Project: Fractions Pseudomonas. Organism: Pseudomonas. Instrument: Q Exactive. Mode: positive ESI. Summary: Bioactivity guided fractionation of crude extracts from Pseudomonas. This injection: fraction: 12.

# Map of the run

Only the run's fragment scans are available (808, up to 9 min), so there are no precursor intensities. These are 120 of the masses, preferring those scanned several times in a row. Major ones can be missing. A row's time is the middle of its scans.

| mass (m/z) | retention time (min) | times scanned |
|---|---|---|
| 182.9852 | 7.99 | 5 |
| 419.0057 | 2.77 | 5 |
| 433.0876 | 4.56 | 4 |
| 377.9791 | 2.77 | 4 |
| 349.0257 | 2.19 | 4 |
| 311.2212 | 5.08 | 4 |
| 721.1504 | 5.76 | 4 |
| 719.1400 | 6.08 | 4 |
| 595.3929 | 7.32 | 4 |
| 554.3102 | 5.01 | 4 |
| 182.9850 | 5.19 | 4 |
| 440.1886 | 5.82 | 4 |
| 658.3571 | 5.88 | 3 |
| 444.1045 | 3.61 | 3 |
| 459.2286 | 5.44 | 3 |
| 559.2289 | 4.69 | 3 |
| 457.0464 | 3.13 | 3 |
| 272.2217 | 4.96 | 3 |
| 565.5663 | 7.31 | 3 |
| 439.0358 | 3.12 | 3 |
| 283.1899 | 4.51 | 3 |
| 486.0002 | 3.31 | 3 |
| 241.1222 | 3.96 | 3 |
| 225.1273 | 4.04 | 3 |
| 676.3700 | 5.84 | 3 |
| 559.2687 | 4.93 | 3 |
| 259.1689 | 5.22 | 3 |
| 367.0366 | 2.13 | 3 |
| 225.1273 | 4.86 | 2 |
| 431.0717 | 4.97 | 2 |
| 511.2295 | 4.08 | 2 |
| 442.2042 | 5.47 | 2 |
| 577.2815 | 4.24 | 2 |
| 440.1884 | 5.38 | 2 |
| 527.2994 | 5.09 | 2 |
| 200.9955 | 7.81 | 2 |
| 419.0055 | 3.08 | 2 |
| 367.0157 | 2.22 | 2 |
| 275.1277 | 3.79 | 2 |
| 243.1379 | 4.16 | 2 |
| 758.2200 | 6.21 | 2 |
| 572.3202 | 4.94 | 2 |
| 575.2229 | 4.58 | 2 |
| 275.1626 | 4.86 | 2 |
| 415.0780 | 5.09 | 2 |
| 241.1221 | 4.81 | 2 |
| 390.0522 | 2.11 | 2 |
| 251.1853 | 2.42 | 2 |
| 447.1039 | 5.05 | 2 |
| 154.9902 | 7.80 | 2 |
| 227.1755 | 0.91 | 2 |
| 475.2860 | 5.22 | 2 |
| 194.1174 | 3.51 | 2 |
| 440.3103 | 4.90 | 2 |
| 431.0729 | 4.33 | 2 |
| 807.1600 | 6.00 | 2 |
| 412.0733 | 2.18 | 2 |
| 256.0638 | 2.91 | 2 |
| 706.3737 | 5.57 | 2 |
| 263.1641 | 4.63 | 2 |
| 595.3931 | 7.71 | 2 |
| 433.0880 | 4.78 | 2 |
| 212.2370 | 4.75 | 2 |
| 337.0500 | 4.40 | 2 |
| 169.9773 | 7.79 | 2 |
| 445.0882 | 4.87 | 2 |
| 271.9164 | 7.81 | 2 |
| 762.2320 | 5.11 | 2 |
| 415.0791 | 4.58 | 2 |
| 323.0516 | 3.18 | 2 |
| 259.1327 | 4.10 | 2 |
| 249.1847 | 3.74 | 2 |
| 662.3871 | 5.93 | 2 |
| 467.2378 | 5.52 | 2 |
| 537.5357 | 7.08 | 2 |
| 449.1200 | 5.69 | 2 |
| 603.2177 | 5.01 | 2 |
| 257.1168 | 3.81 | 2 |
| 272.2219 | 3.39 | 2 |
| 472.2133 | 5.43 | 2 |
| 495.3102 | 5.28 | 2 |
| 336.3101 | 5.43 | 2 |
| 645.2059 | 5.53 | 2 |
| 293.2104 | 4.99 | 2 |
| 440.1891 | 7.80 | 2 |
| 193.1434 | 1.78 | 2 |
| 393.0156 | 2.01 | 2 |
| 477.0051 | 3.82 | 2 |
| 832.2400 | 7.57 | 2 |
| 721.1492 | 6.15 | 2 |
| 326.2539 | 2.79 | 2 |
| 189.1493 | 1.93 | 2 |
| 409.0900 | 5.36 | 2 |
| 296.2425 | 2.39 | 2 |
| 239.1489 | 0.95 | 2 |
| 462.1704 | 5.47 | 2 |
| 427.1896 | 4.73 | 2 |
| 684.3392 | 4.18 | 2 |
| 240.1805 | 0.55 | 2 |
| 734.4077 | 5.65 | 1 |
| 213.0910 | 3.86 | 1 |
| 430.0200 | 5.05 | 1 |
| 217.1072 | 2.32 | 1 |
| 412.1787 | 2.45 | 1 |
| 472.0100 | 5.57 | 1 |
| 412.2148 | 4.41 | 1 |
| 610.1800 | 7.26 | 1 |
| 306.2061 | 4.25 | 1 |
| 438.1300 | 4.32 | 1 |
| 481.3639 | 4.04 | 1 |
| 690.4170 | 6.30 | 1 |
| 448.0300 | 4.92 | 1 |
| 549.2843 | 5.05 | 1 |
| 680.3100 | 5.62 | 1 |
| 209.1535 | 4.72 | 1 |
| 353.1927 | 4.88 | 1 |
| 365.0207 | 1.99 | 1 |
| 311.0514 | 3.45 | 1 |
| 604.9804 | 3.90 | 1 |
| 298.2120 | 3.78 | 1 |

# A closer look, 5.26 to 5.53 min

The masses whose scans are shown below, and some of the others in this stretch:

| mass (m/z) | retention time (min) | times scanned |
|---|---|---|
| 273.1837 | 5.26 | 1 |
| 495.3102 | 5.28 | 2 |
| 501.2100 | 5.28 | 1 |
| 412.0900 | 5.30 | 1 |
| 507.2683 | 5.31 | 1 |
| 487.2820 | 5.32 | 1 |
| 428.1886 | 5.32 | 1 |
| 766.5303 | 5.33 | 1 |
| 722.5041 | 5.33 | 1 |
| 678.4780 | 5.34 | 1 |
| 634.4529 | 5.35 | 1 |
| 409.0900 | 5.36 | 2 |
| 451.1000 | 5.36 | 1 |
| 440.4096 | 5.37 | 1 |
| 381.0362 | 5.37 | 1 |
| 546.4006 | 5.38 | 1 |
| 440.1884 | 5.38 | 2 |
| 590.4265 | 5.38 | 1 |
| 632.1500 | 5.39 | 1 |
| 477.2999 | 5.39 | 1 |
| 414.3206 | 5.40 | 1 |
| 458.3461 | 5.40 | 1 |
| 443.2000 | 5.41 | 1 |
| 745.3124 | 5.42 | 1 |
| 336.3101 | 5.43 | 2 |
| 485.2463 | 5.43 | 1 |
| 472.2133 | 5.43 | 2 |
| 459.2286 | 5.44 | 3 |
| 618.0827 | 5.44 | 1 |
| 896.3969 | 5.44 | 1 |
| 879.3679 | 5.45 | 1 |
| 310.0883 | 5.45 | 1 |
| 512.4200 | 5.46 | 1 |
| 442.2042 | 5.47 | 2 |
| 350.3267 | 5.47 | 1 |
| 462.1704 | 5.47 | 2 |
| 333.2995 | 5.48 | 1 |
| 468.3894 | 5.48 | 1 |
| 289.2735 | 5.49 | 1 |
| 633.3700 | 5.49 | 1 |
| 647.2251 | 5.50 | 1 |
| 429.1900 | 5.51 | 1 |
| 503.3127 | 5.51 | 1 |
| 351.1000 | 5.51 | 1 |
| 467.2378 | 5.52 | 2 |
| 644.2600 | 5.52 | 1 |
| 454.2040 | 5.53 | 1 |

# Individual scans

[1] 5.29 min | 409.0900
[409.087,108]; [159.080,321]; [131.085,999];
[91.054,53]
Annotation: Ranked ion formulas (unconfirmed): C20H18NaO8+ 0.41. Low-mass fragments fit 131.085 C10H11+, 91.054 C7H7+.

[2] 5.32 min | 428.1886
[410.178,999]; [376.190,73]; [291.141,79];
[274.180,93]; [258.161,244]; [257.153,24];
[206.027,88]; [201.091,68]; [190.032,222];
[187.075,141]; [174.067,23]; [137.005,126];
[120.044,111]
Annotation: Ion formula probably C24H30NO4S+.

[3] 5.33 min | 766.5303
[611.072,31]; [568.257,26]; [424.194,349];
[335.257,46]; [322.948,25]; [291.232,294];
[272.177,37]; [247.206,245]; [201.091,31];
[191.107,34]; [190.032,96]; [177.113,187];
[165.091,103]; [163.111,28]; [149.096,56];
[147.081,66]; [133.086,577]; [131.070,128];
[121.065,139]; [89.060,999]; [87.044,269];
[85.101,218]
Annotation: Tentatively CCCCCCCCCc1ccc(OCCOCCOCCOCCOCCOCCOCCOCCOCCOCCOCCOCCO)cc1 or a related isomer (C39H72O13, [M+NH4]+).
Ranked candidates for C39H72O13 [M+NH4]+:
- CCCCCCCCCc1ccc(OCCOCCOCCOCCOCCOCCOCCOCCOCCOCCOCCOCCO)cc1 0.20
- CCCCCCC(C)(C)c1ccc(OCCOCCOCCOCCOCCOCCOCCOCCOCCOCCOCCOCCO)cc1 0.04
- none of these 0.76

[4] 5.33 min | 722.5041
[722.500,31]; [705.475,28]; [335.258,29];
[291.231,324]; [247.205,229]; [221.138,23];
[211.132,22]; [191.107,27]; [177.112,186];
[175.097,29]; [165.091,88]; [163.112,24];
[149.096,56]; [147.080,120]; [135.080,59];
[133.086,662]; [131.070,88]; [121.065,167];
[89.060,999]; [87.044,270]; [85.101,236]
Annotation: Tentatively CCCCCCCCCc1ccc(OCCOCCOCCOCCOCCOCCOCCOCCOCCOCCOCCO)cc1 or a related isomer (C37H68O12, [M+NH4]+).
Ranked candidates for C37H68O12 [M+NH4]+:
- CCCCCCCCCc1ccc(OCCOCCOCCOCCOCCOCCOCCOCCOCCOCCOCCO)cc1 0.26
- CCCCCCC(C)(C)c1ccc(OCCOCCOCCOCCOCCOCCOCCOCCOCCOCCOCCO)cc1 0.11
- CCC(C)CCC(CC)c1ccc(OCCOCCOCCOCCOCCOCCOCCOCCOCCOCCOCCO)cc1 0.06
- none of these 0.57

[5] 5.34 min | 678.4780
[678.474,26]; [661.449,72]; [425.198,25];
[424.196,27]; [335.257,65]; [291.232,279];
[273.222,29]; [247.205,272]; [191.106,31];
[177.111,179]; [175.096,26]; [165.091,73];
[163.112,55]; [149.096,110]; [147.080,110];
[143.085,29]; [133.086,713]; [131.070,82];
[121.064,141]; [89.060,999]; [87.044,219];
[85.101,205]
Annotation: Tentatively CCCCCCCCCc1ccc(OCCOCCOCCOCCOCCOCCOCCOCCOCCOCCO)cc1 or a related isomer (C35H64O11, [M+NH4]+).
Ranked candidates for C35H64O11 [M+NH4]+:
- CCCCCCCCCc1ccc(OCCOCCOCCOCCOCCOCCOCCOCCOCCOCCO)cc1 0.10
- CCCCCCC(C)(C)c1ccc(OCCOCCOCCOCCOCCOCCOCCOCCOCCOCCO)cc1 0.10
- CC(C)CC(C)CC(C)c1ccc(OCCOCCOCCOCCOCCOCCOCCOCCOCCOCCO)cc1 0.06
- none of these 0.74

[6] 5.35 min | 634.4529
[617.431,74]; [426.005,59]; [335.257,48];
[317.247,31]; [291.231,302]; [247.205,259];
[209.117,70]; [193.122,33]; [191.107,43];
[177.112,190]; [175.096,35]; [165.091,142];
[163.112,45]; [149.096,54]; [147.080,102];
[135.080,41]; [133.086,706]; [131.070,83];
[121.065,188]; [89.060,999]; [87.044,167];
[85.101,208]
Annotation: [M+NH4]+, C33H60O10, C(COCCOCCOCCOCCOCCOCCO)OCCOCCOc1ccc(CCCCCCCCC)cc1, Nonoxynol-9 [level 2]

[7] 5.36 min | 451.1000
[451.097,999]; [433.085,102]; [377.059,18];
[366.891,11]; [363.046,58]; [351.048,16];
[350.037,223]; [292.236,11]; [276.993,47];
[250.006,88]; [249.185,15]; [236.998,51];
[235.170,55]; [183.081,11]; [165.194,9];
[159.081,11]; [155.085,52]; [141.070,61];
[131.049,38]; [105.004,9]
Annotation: Ranked ion formulas (unconfirmed): C19H19N2O11+ 0.29. Low-mass fragments fit 155.085 C12H11+, 141.070 C11H9+.

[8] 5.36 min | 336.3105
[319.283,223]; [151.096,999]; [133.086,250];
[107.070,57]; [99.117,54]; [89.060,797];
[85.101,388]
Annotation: [M+NH4]+ of C18H38O4; probably Triethylene Glycol Monododecyl Ether, CCCCCCCCCCCCOCCOCCOCCO or a near isomer. Class: Organooxygen compounds.

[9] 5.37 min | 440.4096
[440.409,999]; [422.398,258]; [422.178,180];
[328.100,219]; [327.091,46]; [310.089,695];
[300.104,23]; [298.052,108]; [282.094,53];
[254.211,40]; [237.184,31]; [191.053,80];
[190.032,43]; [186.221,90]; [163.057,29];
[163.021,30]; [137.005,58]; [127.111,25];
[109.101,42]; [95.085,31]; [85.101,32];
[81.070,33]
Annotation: Ion formula probably C27H54NO3+.

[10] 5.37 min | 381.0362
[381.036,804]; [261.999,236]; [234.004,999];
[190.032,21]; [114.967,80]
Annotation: Ion formula probably C19H13N2O3S2+.

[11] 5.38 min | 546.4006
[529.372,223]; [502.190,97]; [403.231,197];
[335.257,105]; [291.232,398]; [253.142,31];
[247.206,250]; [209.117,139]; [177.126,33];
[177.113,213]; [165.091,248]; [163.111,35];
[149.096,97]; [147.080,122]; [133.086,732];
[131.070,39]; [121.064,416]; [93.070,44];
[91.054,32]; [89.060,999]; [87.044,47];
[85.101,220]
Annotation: Tentatively CCCCCCCCCc1ccc(OCCOCCOCCOCCOCCOCCOCCO)cc1 or a related isomer (C29H52O8, [M+NH4]+). Class: Benzene and substituted derivatives.
Ranked candidates for C29H52O8 [M+NH4]+:
- CCCCCCCCCc1ccc(OCCOCCOCCOCCOCCOCCOCCO)cc1 0.14
- CCCCCCC(C)(C)c1ccc(OCCOCCOCCOCCOCCOCCOCCO)cc1 0.14
- none of these 0.72

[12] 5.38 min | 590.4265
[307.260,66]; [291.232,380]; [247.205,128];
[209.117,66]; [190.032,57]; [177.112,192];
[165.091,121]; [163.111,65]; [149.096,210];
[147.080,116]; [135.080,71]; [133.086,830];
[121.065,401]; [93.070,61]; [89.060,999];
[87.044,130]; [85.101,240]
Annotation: Tentatively CCCCCCCCCc1ccc(OCCOCCOCCOCCOCCOCCOCCOCCO)cc1 or a related isomer (C31H56O9, [M+NH4]+). Class: Phenol ethers.
Ranked candidates for C31H56O9 [M+NH4]+:
- CCCCCCCCCc1ccc(OCCOCCOCCOCCOCCOCCOCCOCCO)cc1 0.16
- CCCCCCC(C)(C)c1ccc(OCCOCCOCCOCCOCCOCCOCCOCCO)cc1 0.16
- none of these 0.68

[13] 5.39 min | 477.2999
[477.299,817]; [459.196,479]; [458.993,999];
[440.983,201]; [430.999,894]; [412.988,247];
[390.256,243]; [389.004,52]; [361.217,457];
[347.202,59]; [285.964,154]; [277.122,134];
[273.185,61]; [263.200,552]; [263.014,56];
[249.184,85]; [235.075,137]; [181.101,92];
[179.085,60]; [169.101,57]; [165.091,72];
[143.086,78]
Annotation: Ion formula probably C31H41O4+. This ion alone may not settle the call.

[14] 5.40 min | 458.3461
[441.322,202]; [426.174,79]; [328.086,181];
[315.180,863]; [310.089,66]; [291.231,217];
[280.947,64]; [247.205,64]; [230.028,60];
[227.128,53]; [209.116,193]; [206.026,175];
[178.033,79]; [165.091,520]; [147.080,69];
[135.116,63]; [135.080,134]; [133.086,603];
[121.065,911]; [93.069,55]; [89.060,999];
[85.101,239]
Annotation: Likely formula C25H44O6 ([M+NH4]+, ion C25H48NO6+). Class: Benzene and substituted derivatives.
Ranked candidates for C25H44O6 [M+NH4]+:
- CCCCCCC(C)(C)c1ccc(OCCOCCOCCOCCOCCO)cc1 0.28
- CCCCCCCCCc1ccc(OCCOCCOCCOCCOCCO)cc1 0.14
- none of these 0.58

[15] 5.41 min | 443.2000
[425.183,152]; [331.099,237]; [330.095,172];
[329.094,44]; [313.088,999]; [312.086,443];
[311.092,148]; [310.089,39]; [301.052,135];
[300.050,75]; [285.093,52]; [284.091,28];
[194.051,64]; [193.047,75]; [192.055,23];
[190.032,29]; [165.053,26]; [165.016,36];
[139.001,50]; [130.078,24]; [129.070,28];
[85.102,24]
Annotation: Ion formula probably C24H31N2O4S+.

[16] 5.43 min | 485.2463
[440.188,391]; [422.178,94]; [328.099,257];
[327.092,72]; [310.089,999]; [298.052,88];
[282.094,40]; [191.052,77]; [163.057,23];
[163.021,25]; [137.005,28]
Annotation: Composition C27H37N2O4S+; not identified further. This ion alone may not settle the call.

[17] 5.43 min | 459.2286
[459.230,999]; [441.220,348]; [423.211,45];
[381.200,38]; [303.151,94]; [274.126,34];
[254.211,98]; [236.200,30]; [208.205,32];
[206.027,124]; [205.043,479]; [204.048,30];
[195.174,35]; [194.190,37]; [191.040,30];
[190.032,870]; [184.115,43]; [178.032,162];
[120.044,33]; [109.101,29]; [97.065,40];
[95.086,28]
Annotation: Ranked ion formulas (unconfirmed): C25H35N2O4S+ 0.28.

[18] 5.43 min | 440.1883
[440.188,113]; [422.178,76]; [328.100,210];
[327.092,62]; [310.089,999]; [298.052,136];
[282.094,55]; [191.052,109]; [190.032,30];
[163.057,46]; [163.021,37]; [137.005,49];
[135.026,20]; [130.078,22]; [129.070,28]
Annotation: Ion formula probably C25H30NO4S+.

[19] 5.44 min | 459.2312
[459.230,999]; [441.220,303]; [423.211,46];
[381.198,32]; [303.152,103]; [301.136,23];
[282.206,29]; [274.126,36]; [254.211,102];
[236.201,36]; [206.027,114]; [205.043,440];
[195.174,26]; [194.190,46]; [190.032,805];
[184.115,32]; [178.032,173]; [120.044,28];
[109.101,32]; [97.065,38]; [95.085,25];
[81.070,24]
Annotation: Ranked ion formulas (unconfirmed): C25H35N2O4S+ 0.77. The first would be C25H34N2O4S as [M+H]+. Mass differences fit H2O to 441.220.

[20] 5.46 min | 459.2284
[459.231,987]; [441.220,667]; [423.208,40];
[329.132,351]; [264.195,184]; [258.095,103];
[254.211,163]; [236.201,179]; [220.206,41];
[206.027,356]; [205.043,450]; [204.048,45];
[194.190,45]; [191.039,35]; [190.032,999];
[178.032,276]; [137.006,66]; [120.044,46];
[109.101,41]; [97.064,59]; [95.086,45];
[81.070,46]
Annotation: Ranked ion formulas (unconfirmed): C23H36N2NaO4S+ 0.12.

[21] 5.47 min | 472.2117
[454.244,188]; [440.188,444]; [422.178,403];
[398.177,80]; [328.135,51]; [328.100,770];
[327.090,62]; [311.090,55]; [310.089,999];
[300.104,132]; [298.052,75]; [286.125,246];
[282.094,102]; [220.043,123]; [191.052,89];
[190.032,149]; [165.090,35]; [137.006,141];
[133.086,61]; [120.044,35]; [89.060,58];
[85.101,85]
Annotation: Low-mass fragments fit 89.060 C4H9O2+, 85.101 C6H13+.

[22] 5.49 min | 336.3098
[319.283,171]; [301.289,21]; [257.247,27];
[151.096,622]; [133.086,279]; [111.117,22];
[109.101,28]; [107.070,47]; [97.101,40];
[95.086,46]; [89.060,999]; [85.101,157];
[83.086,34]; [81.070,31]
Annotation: [M+NH4]+ of C18H38O4; probably Triethylene Glycol Monododecyl Ether, CCCCCCCCCCCCOCCOCCOCCO or a near isomer. Class: Organooxygen compounds.

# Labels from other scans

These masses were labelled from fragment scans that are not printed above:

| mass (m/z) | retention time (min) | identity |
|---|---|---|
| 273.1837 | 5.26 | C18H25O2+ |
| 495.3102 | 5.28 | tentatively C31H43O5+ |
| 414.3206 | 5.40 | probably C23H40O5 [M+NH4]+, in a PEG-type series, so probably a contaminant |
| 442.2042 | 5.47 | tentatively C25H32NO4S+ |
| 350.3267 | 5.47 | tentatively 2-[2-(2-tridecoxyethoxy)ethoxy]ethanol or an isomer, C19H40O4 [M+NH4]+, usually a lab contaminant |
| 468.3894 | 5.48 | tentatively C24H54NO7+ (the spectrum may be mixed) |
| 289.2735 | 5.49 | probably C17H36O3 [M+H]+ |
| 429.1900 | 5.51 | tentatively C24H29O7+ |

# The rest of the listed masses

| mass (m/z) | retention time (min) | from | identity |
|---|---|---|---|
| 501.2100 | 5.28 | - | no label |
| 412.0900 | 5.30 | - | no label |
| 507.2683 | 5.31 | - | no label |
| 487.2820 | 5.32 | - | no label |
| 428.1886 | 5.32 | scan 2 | tentatively C24H30NO4S+ |
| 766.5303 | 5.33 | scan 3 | tentatively CCCCCCCCCc1ccc(OCCOCCOCCOCCOCCOCCOCCOCCOCCOCCOCCOCCO)cc1 or an isomer, C39H72O13 [M+NH4]+, usually a lab contaminant |
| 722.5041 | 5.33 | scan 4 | tentatively CCCCCCCCCc1ccc(OCCOCCOCCOCCOCCOCCOCCOCCOCCOCCOCCO)cc1 or an isomer, C37H68O12 [M+NH4]+, usually a lab contaminant |
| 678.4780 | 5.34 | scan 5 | tentatively CCCCCCCCCc1ccc(OCCOCCOCCOCCOCCOCCOCCOCCOCCOCCO)cc1 or an isomer, C35H64O11 [M+NH4]+, usually a lab contaminant |
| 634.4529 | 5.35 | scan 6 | putatively Nonoxynol-9, C33H60O10 [M+NH4]+, usually a lab contaminant |
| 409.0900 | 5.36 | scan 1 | no label |
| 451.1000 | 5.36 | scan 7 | no label |
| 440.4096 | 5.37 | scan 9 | tentatively C27H54NO3+ |
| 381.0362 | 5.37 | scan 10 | tentatively C19H13N2O3S2+ |
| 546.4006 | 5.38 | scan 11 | tentatively CCCCCCCCCc1ccc(OCCOCCOCCOCCOCCOCCOCCO)cc1 or an isomer, C29H52O8 [M+NH4]+, usually a lab contaminant |
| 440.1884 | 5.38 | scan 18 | tentatively C25H30NO4S+ |
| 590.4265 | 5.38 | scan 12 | tentatively CCCCCCCCCc1ccc(OCCOCCOCCOCCOCCOCCOCCOCCO)cc1 or an isomer, C31H56O9 [M+NH4]+, usually a lab contaminant |
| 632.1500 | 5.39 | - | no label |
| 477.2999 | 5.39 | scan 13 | tentatively C31H41O4+ |
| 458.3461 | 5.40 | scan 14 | probably C25H44O6 [M+NH4]+, in a PEG-type series, so probably a contaminant |
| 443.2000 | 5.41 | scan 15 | tentatively C24H31N2O4S+ |
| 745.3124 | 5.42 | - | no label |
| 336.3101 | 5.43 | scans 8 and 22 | likely Triethylene Glycol Monododecyl Ether or an isomer, C18H38O4 [M+NH4]+, usually a lab contaminant |
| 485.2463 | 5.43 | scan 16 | probably C27H37N2O4S+ |
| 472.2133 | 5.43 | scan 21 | no label |
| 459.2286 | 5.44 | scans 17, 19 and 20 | no label |
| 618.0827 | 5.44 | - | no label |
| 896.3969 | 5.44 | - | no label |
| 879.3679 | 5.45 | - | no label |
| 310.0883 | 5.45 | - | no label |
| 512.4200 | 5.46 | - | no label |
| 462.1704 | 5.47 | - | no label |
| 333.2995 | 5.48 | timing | probably [M+H]+ of the molecule that gives 350.3267 (tentatively 2-[2-(2-tridecoxyethoxy)ethoxy]ethanol or an isomer), usually a lab contaminant |
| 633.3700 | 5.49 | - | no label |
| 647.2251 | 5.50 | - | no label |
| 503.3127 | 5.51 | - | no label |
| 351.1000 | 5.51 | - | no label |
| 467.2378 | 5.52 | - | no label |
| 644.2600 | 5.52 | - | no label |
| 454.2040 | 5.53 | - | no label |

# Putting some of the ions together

- At 5.47 min, 2 masses probably come from one molecule, tentatively 2-[2-(2-tridecoxyethoxy)ethoxy]ethanol or an isomer (C19H40O4), usually a lab contaminant: 350.3267 [M+NH4]+ and 333.2995 [M+H]+.